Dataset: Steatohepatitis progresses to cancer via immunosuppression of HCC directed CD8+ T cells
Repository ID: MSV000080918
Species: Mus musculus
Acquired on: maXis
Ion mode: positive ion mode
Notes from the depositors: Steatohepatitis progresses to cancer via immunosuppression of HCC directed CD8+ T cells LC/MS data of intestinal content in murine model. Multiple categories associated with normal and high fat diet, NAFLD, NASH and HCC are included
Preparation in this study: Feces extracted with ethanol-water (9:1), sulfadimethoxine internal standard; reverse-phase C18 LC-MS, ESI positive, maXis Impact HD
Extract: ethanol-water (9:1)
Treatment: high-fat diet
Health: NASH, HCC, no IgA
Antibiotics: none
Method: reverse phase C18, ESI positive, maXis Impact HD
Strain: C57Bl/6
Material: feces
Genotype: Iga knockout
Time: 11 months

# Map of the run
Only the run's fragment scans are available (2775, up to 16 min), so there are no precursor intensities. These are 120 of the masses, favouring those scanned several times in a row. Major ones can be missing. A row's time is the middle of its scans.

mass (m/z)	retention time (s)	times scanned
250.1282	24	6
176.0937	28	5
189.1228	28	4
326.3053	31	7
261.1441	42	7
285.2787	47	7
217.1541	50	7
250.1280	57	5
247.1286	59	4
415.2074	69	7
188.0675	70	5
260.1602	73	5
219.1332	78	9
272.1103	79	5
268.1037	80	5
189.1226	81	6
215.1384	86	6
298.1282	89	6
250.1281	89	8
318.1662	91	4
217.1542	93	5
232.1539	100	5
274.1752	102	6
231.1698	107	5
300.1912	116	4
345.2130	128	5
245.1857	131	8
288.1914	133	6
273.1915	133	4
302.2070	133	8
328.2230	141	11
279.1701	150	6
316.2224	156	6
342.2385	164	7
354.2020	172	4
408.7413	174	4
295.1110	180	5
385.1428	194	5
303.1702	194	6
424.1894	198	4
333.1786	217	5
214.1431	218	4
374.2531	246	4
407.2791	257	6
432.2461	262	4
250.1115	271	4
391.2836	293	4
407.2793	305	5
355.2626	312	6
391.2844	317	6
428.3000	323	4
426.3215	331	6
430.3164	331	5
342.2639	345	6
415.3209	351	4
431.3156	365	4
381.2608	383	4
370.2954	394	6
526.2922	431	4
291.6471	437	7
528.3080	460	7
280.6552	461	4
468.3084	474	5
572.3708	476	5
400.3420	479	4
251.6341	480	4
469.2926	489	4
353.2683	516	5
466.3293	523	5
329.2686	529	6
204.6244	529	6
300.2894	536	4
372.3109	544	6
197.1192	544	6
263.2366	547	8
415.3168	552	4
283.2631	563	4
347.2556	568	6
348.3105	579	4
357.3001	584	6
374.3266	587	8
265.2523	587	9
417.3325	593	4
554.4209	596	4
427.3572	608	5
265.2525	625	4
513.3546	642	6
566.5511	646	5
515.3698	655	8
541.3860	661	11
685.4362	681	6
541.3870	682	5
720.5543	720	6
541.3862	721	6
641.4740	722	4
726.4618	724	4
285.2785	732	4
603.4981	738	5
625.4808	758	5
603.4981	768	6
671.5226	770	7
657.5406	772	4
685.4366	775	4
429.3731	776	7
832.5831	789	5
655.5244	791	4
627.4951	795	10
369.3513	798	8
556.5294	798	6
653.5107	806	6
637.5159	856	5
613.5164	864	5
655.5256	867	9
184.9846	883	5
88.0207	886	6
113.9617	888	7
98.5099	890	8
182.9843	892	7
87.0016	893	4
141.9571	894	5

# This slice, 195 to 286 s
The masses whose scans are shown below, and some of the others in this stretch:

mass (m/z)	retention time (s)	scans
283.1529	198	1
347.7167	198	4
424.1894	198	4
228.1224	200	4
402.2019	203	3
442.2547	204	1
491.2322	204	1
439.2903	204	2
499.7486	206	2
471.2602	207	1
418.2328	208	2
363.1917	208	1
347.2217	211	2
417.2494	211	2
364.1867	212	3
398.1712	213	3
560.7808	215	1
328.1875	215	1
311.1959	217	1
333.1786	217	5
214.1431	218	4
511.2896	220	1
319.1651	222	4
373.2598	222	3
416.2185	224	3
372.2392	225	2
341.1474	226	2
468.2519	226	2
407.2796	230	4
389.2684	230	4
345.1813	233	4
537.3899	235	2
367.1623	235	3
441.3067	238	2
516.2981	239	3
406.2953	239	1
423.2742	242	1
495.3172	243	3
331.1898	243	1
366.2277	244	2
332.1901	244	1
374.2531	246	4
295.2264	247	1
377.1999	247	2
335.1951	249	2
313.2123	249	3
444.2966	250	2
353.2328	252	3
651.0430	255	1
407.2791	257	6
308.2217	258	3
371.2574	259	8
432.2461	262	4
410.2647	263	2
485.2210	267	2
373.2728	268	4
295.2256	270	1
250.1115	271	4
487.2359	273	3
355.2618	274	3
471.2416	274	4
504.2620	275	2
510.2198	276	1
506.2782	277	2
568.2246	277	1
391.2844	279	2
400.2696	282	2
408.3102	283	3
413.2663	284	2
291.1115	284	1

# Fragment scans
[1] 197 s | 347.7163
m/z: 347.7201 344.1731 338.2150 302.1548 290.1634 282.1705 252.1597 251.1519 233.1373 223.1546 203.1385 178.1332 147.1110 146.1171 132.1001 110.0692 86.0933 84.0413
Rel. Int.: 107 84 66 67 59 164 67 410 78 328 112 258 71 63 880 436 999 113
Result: Fragments with one fitting formula: 147.1110 C6H15N2O2+, 146.1171 C7H16NO2+. No formula scored well. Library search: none.

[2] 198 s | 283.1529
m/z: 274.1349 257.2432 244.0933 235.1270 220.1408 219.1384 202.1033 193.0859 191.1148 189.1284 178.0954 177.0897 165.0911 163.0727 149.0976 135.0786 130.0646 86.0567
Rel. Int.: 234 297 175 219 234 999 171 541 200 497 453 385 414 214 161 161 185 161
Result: Fragments with one fitting formula: 130.0646 C9H8N+. Possible markers: 130.0646 (indole methylene). No formula scored well. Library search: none.

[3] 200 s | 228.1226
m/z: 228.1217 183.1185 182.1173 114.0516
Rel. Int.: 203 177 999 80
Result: Ion C11H18NO4+, likely [M+H]+ of C11H17NO4; structure open. Likely class: Carboxylic acids and derivatives. A better scan would help confirm this.
Peaks: 228.1217: precursor | 182.1173: C10H16NO2+

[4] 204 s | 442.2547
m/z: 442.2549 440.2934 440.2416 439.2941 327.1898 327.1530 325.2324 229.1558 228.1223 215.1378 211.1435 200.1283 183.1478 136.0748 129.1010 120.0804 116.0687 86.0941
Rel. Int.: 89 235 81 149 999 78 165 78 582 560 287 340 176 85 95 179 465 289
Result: Tentatively COC(=O)CCC(=O)NC(CC(C)C)C(=O)NC(C(=O)N1CCCC1C(=O)O)C(C)C or a related isomer (C21H35N3O7, [M+H]+). Likely class: Carboxylic acids and derivatives.
Chance of each structure for C21H35N3O7 [M+H]+: COC(=O)CCC(=O)NC(CC(C)C)C(=O)NC(C(=O)N1CCCC1C(=O)O)C(C)C: 0.11 | CC(C)CC(NC(=O)CCCC(=O)O)C(=O)NC(C(=O)N1CCCC1C(=O)O)C(C)C (in silico): 0.03 | none of these: 0.86
Peaks: 442.2549: precursor | 327.1898: C16H27N2O5+ | 327.1530: C15H23N2O6+ | 228.1223: C11H18NO4+ | 215.1378: C10H19N2O3+ | 211.1435: C11H19N2O2+ | 183.1478: C10H19N2O+ | 136.0748: C8H10NO+ | 129.1010: C6H13N2O+ | 120.0804: C8H10N+

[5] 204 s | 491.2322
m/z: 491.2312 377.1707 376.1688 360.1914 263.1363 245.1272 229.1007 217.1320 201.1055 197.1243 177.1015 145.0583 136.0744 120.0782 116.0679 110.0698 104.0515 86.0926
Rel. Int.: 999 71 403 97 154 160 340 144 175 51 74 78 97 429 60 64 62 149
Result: Ion C24H35N4O5S+, likely [M+H]+ of C24H34N4O5S; structure open. Likely class: Polypeptides.
Chance of each structure for C24H34N4O5S [M+H]+: CSCCC(N)C(=O)N1CCCC1C(=O)NC(Cc1ccccc1)C(=O)N1CCCC1C(=O)O (in silico): 0.22 | none of these: 0.78
Peaks: 491.2312: precursor | 360.1914: C16H30N3O4S+ | 263.1363: C14H19N2O3+ | 245.1272: C14H17N2O2+ | 229.1007: C18H13+ | 217.1320: C13H17N2O+ | 177.1015: C10H13N2O+ | 136.0744: C8H10NO+ | 110.0698: C5H8N3+ | 104.0515: C4H10NS+

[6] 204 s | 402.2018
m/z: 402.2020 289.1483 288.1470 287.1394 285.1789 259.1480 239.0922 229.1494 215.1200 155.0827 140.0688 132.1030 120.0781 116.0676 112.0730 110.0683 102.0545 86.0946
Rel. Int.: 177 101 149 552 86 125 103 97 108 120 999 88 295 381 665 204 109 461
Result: Ion C21H28N3O5+, likely [M+H]+ of C21H27N3O5; structure open.
Chance of each structure for C21H27N3O5 [M+H]+: CC(=O)N1CCCC1C(=O)NC(Cc1ccccc1)C(=O)N1CCCC1C(=O)O (in silico): 0.11 | CC(=O)N1CCCC1C(=O)N1CCCC1C(=O)NC(Cc1ccccc1)C(=O)O (in silico): 0.03 | none of these: 0.86
Peaks: 402.2020: precursor | 288.1470: C19H18N3+ | 287.1394: C19H17N3+• | 239.0922: C15H13NO2+• | 140.0688: C7H10NO2+ | 102.0545: C4H8NO2+

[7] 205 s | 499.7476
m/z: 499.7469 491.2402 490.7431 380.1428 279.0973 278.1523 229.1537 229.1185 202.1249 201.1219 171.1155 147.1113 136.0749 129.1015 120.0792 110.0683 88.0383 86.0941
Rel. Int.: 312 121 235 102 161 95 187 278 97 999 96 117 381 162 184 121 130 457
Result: Fragments with one fitting formula: 171.1155 C13H15+, 147.1113 C6H15N2O2+, 136.0749 C8H10NO+, 129.1015 C6H13N2O+, 120.0792 C8H10N+, 88.0383 C3H6NO2+. Possible markers: 136.0749 (tyrosine immonium), 120.0792 (phenylalanine immonium). No formula scored well. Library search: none.

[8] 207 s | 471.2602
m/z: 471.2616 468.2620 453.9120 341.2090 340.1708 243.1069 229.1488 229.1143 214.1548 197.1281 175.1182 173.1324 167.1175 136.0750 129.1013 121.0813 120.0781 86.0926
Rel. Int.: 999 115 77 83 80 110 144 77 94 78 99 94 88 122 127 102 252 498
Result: Fragments with one fitting formula: 167.1175 C9H15N2O+, 136.0750 C8H10NO+, 129.1013 C6H13N2O+. Possible markers: 136.0750 (tyrosine immonium). No formula scored well. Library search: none.

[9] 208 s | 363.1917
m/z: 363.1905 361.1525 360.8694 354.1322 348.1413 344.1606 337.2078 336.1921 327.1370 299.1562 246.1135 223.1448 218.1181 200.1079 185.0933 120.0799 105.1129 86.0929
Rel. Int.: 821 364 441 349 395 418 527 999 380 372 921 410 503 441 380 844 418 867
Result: Ion formula probably C19H27N2O5+. A better scan would help confirm this. Much of the strong signal is not assigned to this ion.

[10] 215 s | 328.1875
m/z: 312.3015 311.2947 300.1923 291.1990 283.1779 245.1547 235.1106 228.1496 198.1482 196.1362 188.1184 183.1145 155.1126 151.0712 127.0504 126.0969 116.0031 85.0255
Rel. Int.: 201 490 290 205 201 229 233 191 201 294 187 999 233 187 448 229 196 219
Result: No formula scored well. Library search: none.

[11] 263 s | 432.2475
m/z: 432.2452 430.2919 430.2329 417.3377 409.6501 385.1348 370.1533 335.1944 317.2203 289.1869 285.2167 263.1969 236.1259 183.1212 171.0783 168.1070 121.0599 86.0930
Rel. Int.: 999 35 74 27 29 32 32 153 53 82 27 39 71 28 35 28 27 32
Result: Ion formula probably C21H35N3NaO5+. A better scan would help confirm this.
Peaks: 432.2452: precursor | 335.1944: C18H27N2O4+ | 317.2203: C19H29N2O2+ | 289.1869: C15H26N2NaO2+ | 285.2167: C18H30NaO+ | 263.1969: C15H28NaO2+ | 236.1259: C13H18NO3+ | 121.0599: C3H9N2O3+

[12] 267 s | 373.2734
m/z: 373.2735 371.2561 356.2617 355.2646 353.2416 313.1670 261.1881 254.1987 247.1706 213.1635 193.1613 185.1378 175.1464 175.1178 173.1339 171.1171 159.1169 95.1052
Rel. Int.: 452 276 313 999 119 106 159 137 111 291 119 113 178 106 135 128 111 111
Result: Ion formula C24H37O3+; adduct and structure open.

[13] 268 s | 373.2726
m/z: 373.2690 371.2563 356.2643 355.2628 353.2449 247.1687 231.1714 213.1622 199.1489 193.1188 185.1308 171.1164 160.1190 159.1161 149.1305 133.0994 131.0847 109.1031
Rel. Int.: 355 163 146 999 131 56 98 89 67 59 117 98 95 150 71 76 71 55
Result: Ion formula C24H37O3+; adduct and structure open.

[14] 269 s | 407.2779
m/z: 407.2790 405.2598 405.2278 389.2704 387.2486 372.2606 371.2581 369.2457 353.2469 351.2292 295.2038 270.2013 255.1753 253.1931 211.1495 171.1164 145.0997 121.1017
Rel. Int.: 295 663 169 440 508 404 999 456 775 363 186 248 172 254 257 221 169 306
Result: Ion formula C24H39O5+; adduct and structure open.

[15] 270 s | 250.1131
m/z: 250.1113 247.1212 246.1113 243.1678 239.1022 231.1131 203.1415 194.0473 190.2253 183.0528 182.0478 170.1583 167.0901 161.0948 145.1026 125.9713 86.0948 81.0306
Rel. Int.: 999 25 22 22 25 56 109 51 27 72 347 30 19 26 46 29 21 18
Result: Tentatively N-(3-methylbut-2-enyl)-2-methylsulfanyl-7H-purin-6-amine, CSc1nc(NCC=C(C)C)c2[nH]cnc2n1 (C11H15N5S, [M+H]+). A better scan would help confirm this.
Chance of each structure for C11H15N5S [M+H]+: N-(3-methylbut-2-enyl)-2-methylsulfanyl-7H-purin-6-amine, CSc1nc(NCC=C(C)C)c2[nH]cnc2n1: 0.54 | none of these: 0.46
Peaks: 250.1113: precursor | 194.0473: C7H8N5S+ | 182.0478: C6H8N5S+

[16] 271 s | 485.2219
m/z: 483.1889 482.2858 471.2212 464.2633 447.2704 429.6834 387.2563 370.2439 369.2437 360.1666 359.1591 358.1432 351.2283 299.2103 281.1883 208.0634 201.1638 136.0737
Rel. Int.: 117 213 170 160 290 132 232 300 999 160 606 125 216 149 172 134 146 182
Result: Ion formula probably C24H37O8S+. A better scan would help confirm this. Much of the strong signal is not assigned to this ion.

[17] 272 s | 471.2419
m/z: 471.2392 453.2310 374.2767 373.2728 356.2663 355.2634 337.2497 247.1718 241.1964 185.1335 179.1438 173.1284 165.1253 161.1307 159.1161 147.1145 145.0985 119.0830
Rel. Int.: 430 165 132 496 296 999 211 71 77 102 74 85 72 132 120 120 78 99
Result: Ion formula probably C24H39O7S+.
Peaks: 471.2392: precursor | 373.2728: C24H37O3+ | 355.2634: C21H39O2S+ | 247.1718: C13H27O2S+ | 241.1964: C15H29S+ | 165.1253: C11H17O+ | 161.1307: C12H17+ | 159.1161: C12H15+

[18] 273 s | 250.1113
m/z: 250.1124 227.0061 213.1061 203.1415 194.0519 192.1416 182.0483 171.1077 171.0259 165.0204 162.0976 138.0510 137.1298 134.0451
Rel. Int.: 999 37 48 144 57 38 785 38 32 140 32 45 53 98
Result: Losses from the precursor: C5H8 to 182.0483. Fragments with one fitting formula: 134.0451 C5H4N5+. No formula scored well. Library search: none.

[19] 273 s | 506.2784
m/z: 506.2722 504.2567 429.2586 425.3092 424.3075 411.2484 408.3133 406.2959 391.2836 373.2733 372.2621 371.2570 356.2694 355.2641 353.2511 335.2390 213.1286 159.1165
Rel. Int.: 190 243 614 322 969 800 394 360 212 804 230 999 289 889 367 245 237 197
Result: Ion formula C24H44NO8S+; adduct and structure open. A better scan would help confirm this.

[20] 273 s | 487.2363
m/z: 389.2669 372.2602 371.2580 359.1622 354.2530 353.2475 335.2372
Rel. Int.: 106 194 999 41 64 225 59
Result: Ion C24H39O8S+, likely [M+H]+ of C24H38O8S; structure open. Likely class: Steroids and steroid derivatives.
Chance of each structure for C24H38O8S [M+H]+: CC(CCC(=O)O)C1CCC2C3C(OS(=O)(=O)O)CC4CC(=O)CCC4(C)C3CC(O)C12C: 0.32 | CC(CCC(=O)O)C1CCC2C3C(O)CC4CC(=O)CCC4(C)C3CC(OS(=O)(=O)O)C12C (in silico): 0.04 | CC(CCC(=O)O)C1CCC2C3C(O)C=C4CC(OS(=O)(=O)O)CCC4(C)C3CC(O)C12C (in silico): 0.03 | none of these: 0.61
Peaks: 389.2669: C24H37O4+ | 371.2580: C21H39O3S+ | 353.2475: C21H37O2S+ | 335.2372: C21H35OS+

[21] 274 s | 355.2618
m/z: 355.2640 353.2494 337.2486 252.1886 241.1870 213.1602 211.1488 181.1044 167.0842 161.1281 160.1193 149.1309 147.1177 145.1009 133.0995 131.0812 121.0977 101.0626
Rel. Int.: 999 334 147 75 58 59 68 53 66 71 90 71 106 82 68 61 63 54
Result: Losses from the precursor: H2O to 337.2486. Fragments with one fitting formula: 149.1309 C11H17+, 145.1009 C11H13+, 133.0995 C10H13+. No formula scored well. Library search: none.

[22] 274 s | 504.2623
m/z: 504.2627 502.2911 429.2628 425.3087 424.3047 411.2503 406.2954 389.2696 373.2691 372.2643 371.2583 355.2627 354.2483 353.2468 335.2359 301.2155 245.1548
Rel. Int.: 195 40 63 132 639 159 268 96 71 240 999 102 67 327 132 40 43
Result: Ion formula probably C24H42NO8S+. A better scan would help confirm this.
Peaks: 504.2627: precursor | 429.2628: C23H41O5S+ | 424.3047: C24H42NO5+ | 389.2696: C21H41O4S+ | 371.2583: C21H39O3S+ | 355.2627: C21H39O2S+ | 353.2468: C21H37O2S+ | 301.2155: C20H29O2+ | 245.1548: C13H25O2S+

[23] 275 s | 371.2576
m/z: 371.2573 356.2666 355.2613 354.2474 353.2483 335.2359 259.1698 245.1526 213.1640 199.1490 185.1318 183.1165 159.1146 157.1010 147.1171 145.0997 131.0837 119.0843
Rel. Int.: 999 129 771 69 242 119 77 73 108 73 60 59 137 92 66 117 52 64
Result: Ion formula C24H35O3+; adduct and structure open. A better scan would help confirm this.

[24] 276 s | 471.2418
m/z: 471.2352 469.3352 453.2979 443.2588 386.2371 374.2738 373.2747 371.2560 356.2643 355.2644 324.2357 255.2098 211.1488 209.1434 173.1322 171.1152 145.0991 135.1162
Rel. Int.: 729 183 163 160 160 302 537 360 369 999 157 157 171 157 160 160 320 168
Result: Fragments with one fitting formula: 171.1152 C13H15+, 135.1162 C10H15+. No formula scored well. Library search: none.

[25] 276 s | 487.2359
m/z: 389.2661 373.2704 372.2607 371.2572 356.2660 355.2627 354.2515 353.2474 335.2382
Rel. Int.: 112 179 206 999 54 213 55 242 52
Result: Ion C24H39O8S+, likely [M+H]+ of C24H38O8S; structure open. Likely class: Steroids and steroid derivatives.
Chance of each structure for C24H38O8S [M+H]+: CC(CCC(=O)O)C1CCC2C3C(OS(=O)(=O)O)CC4CC(=O)CCC4(C)C3CC(O)C12C: 0.25 | none of these: 0.75
Peaks: 389.2661: C24H37O4+ | 371.2572: C21H39O3S+ | 355.2627: C21H39O2S+ | 353.2474: C21H37O2S+ | 335.2382: C21H35OS+

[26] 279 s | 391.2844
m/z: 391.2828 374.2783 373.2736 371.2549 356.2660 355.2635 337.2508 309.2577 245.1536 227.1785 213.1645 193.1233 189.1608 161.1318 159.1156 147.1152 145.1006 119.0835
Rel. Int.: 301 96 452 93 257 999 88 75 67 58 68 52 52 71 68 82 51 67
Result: Ion formula C24H39O4+; adduct and structure open. A better scan would help confirm this.

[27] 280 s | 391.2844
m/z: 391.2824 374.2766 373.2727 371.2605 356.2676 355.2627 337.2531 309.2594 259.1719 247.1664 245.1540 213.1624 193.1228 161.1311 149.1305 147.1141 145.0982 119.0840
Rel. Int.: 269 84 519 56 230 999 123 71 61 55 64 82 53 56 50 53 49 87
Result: Ion formula C24H39O4+; adduct and structure open. A better scan would help confirm this.

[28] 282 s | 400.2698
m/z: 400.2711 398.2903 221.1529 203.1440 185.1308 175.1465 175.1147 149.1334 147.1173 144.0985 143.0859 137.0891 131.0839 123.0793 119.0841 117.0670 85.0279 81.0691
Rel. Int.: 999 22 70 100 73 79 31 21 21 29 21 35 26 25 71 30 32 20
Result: Fragments with one fitting formula: 131.0839 C10H11+, 119.0841 C9H11+, 85.0279 C4H5O2+, 81.0691 C6H9+. No formula scored well. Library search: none.

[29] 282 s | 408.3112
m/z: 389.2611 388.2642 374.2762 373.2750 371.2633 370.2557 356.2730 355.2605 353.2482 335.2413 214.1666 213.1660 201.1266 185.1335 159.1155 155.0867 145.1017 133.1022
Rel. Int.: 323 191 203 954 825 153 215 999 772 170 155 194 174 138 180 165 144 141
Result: Ion formula probably C24H42NO4+.

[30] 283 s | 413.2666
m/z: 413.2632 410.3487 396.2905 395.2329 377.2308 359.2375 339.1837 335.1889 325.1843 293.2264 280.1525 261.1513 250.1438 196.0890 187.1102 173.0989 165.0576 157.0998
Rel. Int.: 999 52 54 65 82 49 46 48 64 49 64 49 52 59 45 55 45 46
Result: Ion formula probably C24H38NaO4+. A better scan would help confirm this.

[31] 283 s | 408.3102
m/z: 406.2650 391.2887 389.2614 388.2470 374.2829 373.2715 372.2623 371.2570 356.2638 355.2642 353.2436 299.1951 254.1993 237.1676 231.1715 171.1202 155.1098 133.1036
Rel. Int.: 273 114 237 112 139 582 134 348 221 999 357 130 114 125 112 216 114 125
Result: Ion formula C24H42NO4+; adduct and structure open. Much of the strong signal is not assigned to this ion.

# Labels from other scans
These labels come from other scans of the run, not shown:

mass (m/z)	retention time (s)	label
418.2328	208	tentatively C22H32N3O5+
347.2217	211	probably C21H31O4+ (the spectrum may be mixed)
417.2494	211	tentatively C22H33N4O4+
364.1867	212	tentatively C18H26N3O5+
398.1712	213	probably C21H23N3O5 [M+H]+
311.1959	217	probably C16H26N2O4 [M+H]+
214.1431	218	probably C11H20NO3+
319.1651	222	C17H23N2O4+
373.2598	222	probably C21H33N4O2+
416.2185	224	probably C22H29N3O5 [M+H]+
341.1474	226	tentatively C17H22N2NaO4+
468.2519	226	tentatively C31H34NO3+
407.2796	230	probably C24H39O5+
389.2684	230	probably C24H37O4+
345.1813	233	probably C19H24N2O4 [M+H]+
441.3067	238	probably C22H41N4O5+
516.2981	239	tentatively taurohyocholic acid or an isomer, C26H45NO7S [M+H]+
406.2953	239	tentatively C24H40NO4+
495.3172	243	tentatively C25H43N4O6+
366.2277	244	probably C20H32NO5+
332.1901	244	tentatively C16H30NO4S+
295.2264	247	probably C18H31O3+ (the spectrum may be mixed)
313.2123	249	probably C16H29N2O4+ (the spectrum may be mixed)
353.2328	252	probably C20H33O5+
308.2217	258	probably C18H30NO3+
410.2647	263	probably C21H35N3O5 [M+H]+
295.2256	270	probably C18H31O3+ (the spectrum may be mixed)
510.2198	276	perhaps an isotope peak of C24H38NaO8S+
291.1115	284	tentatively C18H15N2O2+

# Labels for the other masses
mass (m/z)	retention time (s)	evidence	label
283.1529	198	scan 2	unassigned
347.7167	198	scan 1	unassigned
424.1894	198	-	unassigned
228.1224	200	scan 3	probably C11H17NO4 [M+H]+
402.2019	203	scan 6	probably C21H27N3O5 [M+H]+
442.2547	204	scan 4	tentatively COC(=O)CCC(=O)NC(CC(C)C)C(=O)NC(C(=O)N1CCCC1C(=O)O)C(C)C or an isomer, C21H35N3O7 [M+H]+
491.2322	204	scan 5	probably C24H34N4O5S [M+H]+
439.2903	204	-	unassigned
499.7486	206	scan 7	unassigned
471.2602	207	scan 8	unassigned
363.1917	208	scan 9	tentatively C19H27N2O5+ (the spectrum may be mixed)
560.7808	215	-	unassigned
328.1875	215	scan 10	unassigned
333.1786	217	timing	probably [M+Na]+ of the molecule that gives 311.1959 (C16H26N2O4)
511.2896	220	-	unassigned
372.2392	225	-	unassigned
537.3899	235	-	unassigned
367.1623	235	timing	probably [M+Na]+ of the molecule that gives 345.1813 (C19H24N2O4)
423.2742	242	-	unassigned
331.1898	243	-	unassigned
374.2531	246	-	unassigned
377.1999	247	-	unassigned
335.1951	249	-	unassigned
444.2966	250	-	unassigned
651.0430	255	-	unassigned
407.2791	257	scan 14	probably C24H39O5+
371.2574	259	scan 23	probably C24H35O3+
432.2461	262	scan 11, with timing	probably [M+Na]+ of the molecule that gives 410.2647 (C21H35N3O5)
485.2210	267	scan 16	tentatively C24H37O8S+ (the spectrum may be mixed)
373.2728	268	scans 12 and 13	probably C24H37O3+
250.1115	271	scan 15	tentatively N-(3-methylbut-2-enyl)-2-methylsulfanyl-7H-purin-6-amine, C11H15N5S [M+H]+
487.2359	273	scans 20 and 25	probably C24H38O8S [M+H]+
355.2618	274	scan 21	unassigned
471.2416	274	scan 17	tentatively C24H39O7S+
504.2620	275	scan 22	tentatively C24H42NO8S+
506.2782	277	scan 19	probably C24H44NO8S+
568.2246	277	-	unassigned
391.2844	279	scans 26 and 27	probably C24H39O4+
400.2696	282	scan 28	unassigned
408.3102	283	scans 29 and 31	tentatively C24H42NO4+
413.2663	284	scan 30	tentatively C24H38NaO4+

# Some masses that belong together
- At 217 s, 2 masses probably come from one molecule, C16H26N2O4: 311.1959 [M+H]+ and 333.1786 [M+Na]+.
- At 233 s, 2 masses probably come from one molecule, C19H24N2O4: 345.1813 [M+H]+ and 367.1623 [M+Na]+.
- At 263 s, 2 masses probably come from one molecule, C21H35N3O5: 410.2647 [M+H]+ and 432.2461 [M+Na]+.